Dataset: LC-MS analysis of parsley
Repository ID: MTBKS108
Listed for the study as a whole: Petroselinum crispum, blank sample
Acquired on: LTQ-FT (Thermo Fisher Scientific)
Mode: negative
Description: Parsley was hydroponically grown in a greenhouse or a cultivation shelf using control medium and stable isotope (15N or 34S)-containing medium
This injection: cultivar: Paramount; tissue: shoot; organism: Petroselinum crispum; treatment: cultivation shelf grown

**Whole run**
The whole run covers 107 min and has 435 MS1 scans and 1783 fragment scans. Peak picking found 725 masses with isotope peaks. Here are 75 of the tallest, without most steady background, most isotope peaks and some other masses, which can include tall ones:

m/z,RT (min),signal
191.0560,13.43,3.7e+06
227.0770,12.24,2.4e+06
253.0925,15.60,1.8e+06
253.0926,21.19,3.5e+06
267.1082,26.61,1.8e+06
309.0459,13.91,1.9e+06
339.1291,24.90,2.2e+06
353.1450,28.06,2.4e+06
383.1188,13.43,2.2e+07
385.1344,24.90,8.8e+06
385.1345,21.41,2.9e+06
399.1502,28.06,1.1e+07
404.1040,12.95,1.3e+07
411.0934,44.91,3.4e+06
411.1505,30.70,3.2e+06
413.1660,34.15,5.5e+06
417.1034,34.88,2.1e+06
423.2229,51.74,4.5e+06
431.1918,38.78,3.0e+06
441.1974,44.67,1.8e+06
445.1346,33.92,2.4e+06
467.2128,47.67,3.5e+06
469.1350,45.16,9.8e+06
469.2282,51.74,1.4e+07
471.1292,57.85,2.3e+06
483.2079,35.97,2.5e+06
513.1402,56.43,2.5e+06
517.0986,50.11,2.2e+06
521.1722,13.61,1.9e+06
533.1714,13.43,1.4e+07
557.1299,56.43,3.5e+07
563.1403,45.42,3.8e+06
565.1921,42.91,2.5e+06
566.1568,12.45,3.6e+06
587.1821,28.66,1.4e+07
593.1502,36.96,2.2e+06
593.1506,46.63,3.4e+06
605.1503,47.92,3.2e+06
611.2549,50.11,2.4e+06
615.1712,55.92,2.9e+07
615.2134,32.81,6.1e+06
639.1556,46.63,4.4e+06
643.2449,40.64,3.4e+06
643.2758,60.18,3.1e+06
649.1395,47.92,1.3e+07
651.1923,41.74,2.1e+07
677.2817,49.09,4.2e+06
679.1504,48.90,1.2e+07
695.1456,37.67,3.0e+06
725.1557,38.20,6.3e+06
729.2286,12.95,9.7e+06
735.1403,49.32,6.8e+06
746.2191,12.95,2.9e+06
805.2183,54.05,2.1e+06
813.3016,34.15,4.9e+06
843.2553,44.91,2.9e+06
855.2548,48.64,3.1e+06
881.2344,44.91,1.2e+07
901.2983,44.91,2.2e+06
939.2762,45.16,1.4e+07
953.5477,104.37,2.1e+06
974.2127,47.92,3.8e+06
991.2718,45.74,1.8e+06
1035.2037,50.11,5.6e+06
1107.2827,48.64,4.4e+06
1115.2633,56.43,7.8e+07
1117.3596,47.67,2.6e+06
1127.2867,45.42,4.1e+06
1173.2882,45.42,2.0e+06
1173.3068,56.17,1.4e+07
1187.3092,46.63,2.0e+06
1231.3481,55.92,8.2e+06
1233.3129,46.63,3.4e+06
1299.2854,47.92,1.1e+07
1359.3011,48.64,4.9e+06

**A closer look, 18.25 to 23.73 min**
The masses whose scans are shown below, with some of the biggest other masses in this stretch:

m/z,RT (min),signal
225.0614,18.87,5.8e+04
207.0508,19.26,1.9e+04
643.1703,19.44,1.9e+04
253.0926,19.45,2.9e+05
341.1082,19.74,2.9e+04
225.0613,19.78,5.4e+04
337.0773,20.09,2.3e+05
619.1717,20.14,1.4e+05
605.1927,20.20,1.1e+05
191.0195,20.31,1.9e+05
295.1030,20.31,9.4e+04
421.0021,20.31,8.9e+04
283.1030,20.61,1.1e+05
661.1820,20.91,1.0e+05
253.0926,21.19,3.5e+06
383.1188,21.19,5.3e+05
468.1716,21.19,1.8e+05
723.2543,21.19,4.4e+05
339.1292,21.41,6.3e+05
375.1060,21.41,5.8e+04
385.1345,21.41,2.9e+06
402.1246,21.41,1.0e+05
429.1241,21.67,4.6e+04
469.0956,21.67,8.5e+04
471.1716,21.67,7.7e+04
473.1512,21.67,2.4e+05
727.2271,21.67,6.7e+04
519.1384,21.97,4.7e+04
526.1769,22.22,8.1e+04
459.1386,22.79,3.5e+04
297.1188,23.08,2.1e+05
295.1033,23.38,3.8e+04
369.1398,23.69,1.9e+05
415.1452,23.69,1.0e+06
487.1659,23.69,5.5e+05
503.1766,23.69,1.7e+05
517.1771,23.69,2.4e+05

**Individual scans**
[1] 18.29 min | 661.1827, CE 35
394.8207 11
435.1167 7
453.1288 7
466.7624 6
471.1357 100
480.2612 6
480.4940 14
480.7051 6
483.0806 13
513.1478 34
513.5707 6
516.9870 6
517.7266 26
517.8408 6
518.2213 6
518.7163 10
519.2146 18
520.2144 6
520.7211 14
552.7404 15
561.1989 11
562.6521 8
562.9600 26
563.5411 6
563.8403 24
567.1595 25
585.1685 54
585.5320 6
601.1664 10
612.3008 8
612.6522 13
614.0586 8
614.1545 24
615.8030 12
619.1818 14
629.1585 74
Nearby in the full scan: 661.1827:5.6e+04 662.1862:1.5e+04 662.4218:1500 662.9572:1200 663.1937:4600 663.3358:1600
Tentative composition C24H37O21-.

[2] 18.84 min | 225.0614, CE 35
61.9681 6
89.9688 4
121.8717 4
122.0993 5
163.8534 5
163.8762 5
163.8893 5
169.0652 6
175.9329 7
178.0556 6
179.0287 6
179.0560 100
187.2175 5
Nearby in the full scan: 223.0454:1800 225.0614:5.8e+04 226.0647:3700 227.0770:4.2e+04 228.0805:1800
The ion is C7H13O8-. (p = 0.97).
Peak formulas, by exact mass: 179.0560 C6H11O6- (loss of CH2O2)

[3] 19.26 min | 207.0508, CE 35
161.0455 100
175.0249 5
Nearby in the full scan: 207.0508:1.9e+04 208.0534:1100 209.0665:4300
The ion is C7H11O7-. (p = 1.00).
Peak formulas, by exact mass: 175.0249 C6H7O6- (loss of CH4O); 161.0455 C6H9O5- (loss of CH2O2)

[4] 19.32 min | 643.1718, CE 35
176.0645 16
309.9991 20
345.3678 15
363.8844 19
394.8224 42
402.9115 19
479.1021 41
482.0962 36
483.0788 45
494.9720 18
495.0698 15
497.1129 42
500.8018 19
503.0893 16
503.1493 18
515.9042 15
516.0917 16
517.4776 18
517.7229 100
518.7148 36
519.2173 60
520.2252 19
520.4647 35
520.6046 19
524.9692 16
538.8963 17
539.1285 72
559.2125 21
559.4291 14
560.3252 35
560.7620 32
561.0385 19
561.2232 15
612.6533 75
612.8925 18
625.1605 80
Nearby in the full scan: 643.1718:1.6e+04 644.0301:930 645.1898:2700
Neutral losses: H2O to 625.1605, C6H10O4 to 497.1129. No formula scored well. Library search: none.

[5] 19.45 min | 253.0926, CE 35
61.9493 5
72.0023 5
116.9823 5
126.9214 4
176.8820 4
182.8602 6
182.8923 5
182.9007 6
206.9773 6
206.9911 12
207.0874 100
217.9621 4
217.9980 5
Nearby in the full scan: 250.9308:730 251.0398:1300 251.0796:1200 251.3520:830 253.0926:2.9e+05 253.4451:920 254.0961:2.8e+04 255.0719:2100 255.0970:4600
The ion is C9H17O8-. (p = 0.94).
Peak formulas, by exact mass: 207.0874 C8H15O6- (loss of CH2O2); 116.9823 C3HO5-

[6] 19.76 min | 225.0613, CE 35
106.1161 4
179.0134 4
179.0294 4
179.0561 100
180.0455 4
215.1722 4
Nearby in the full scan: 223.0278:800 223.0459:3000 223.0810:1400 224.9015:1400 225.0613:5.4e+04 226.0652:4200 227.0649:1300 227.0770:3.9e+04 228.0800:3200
The ion is C7H13O8-. (p = 0.98).
Peak formulas, by exact mass: 179.0561 C6H11O6- (loss of CH2O2)

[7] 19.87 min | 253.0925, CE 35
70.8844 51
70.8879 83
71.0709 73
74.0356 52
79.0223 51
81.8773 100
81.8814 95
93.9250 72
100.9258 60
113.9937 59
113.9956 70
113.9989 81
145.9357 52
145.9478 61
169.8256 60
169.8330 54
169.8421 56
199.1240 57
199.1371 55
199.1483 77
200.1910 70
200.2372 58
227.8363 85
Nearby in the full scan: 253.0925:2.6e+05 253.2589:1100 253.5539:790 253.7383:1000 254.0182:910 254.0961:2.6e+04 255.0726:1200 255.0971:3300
Tentative composition C9H17O8-. A better scan would help confirm this. Some main peaks are unassigned, so the spectrum may be mixed.

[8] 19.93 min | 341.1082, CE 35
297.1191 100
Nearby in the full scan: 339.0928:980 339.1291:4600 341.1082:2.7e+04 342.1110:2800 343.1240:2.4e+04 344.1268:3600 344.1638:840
Neutral losses: CO2 to 297.1191. Candidate ion formulas, none certain: C12H21O11-, score 0.40. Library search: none.

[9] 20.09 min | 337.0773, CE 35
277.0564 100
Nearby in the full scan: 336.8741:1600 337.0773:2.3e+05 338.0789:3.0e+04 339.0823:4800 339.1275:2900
The ion is C12H17O11-. (p = 0.99).
Peak formulas, by exact mass: 277.0564 C10H13O9- (loss of C2H4O2)

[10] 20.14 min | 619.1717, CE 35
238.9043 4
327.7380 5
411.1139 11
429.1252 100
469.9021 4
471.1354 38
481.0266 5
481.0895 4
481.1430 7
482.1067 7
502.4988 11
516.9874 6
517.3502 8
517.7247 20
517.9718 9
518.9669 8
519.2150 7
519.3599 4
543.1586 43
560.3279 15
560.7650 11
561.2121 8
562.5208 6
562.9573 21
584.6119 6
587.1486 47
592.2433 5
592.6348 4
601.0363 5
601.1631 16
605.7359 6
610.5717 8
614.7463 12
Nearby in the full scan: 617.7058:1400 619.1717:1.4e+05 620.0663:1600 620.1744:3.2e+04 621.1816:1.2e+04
Tentative composition C22H35O20-. (p = 0.57).
Peak formulas, by exact mass: 601.1631 C22H33O19- (loss of H2O); 587.1486 C21H31O19- (loss of CH4O); 543.1586 C20H31O17- (loss of C2H4O3); 481.1430 C15H29O17- (loss of C7H6O3); 471.1354 C17H27O15- (loss of C5H8O5); 429.1252 C15H25O14- (loss of C7H10O6); 411.1139 C15H23O13-

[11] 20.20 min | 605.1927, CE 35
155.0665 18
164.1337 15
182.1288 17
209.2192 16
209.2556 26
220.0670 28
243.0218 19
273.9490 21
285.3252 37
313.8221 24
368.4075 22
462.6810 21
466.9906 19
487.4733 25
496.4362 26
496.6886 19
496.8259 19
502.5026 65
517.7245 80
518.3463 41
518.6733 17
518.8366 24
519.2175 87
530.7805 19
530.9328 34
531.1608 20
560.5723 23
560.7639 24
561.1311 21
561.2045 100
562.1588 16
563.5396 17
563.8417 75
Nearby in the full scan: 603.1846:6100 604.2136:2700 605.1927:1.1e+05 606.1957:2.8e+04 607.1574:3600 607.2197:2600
Tentative composition C22H37O19-. Some main peaks are unassigned, so the spectrum may be mixed.

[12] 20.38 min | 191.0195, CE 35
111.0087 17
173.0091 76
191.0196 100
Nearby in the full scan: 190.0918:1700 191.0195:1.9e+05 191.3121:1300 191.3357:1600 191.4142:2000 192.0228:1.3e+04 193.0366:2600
The ion is C6H7O7-. (p = 1.00).
Peak formulas, by exact mass: 191.0196 precursor; 173.0091 C6H5O6- (loss of H2O); 111.0087 C5H3O3- (loss of CH4O4)
Candidates for C6H8O7 [M-H]-, with the chance of each: Citric acid, O=C(O)CC(O)(CC(=O)O)C(=O)O, p=7%; Isocitric acid, O=C(O)CC(C(=O)O)C(O)C(=O)O, p=7%; Glucaro-1,4-lactone, O=C1OC(C(O)C(=O)O)C(O)C1O, p=6%; other, p=80%

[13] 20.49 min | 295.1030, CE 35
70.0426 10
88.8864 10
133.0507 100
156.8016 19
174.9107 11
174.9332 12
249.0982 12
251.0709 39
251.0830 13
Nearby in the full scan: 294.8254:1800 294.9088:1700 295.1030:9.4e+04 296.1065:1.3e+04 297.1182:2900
Neutral losses: CH2O2 to 249.0982, C6H10O5 to 133.0507. No formula scored well. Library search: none.

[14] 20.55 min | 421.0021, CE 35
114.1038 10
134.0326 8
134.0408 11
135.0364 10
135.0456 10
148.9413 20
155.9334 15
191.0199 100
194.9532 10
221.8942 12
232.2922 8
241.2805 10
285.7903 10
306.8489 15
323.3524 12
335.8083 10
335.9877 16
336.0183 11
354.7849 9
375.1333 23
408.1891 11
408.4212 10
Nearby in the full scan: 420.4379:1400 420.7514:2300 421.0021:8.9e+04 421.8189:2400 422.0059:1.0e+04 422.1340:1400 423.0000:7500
Candidate ion formulas, none certain: C15H13BrF3N2O4-, score 0.86. Top candidate: [M-H]- of C15H14BrF3N2O4. Under C15H13BrF3N2O4-: assigned product ions: 335.9877 C14H11BrNO4-, 148.9413 C4H3BrF-, 135.0364 C7H4FN2-, 134.0408 C8H5FN-. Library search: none.

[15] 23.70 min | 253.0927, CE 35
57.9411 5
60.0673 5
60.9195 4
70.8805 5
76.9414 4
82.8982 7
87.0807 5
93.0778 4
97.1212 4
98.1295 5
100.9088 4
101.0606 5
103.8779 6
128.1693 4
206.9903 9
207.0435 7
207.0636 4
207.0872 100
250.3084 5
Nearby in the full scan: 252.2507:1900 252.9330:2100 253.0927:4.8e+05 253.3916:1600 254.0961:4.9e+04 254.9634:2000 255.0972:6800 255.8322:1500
The ion is C9H17O8-. (p = 0.94).
Peak formulas, by exact mass: 207.0872 C8H15O6- (loss of CH2O2); 101.0606 C5H9O2- (loss of C4H8O6); 87.0807 C5H11O- (loss of C4H6O7)

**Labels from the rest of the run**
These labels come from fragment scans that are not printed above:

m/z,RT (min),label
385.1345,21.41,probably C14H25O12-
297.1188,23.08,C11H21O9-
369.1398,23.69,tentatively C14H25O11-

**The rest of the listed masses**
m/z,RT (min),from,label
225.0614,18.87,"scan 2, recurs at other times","C7H13O8- (perhaps background, or a peak's tail)"
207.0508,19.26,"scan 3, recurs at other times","C7H11O7- (perhaps background, or a peak's tail)"
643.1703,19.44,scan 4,not assigned
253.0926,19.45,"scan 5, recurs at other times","C9H17O8- (perhaps background, or a peak's tail)"
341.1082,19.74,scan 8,not assigned
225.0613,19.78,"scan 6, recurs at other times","C7H13O8- (perhaps background, or a peak's tail)"
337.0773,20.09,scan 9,C12H17O11-
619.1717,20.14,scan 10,tentatively C22H35O20-
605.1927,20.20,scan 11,tentatively C22H37O19- (the spectrum may be mixed)
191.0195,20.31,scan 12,C6H7O7-
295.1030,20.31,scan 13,not assigned
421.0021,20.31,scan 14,not assigned
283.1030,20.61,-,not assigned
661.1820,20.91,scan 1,tentatively C24H37O21-
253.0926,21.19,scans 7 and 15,tentatively C9H17O8- (the spectrum may be mixed)
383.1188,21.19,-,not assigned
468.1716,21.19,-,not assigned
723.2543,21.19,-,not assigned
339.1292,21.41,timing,probably [M-H]- of the molecule that gives 385.1345 (C13H24O10)
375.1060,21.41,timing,probably [M+Cl]- of the molecule that gives 385.1345 (C13H24O10)
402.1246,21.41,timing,probably [M+NO3]- of the molecule that gives 385.1345 (C13H24O10)
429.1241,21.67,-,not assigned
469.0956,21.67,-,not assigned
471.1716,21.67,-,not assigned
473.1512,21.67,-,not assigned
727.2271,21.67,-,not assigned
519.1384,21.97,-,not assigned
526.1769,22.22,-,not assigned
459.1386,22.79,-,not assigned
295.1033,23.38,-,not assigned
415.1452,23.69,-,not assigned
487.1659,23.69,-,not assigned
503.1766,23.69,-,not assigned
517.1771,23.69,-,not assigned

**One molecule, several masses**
- At 21.41 min, 4 masses probably come from one molecule, C13H24O10: 385.1345 [M+HCOO]-, 339.1292 [M-H]-, 375.1060 [M+Cl]- and 402.1246 [M+NO3]-.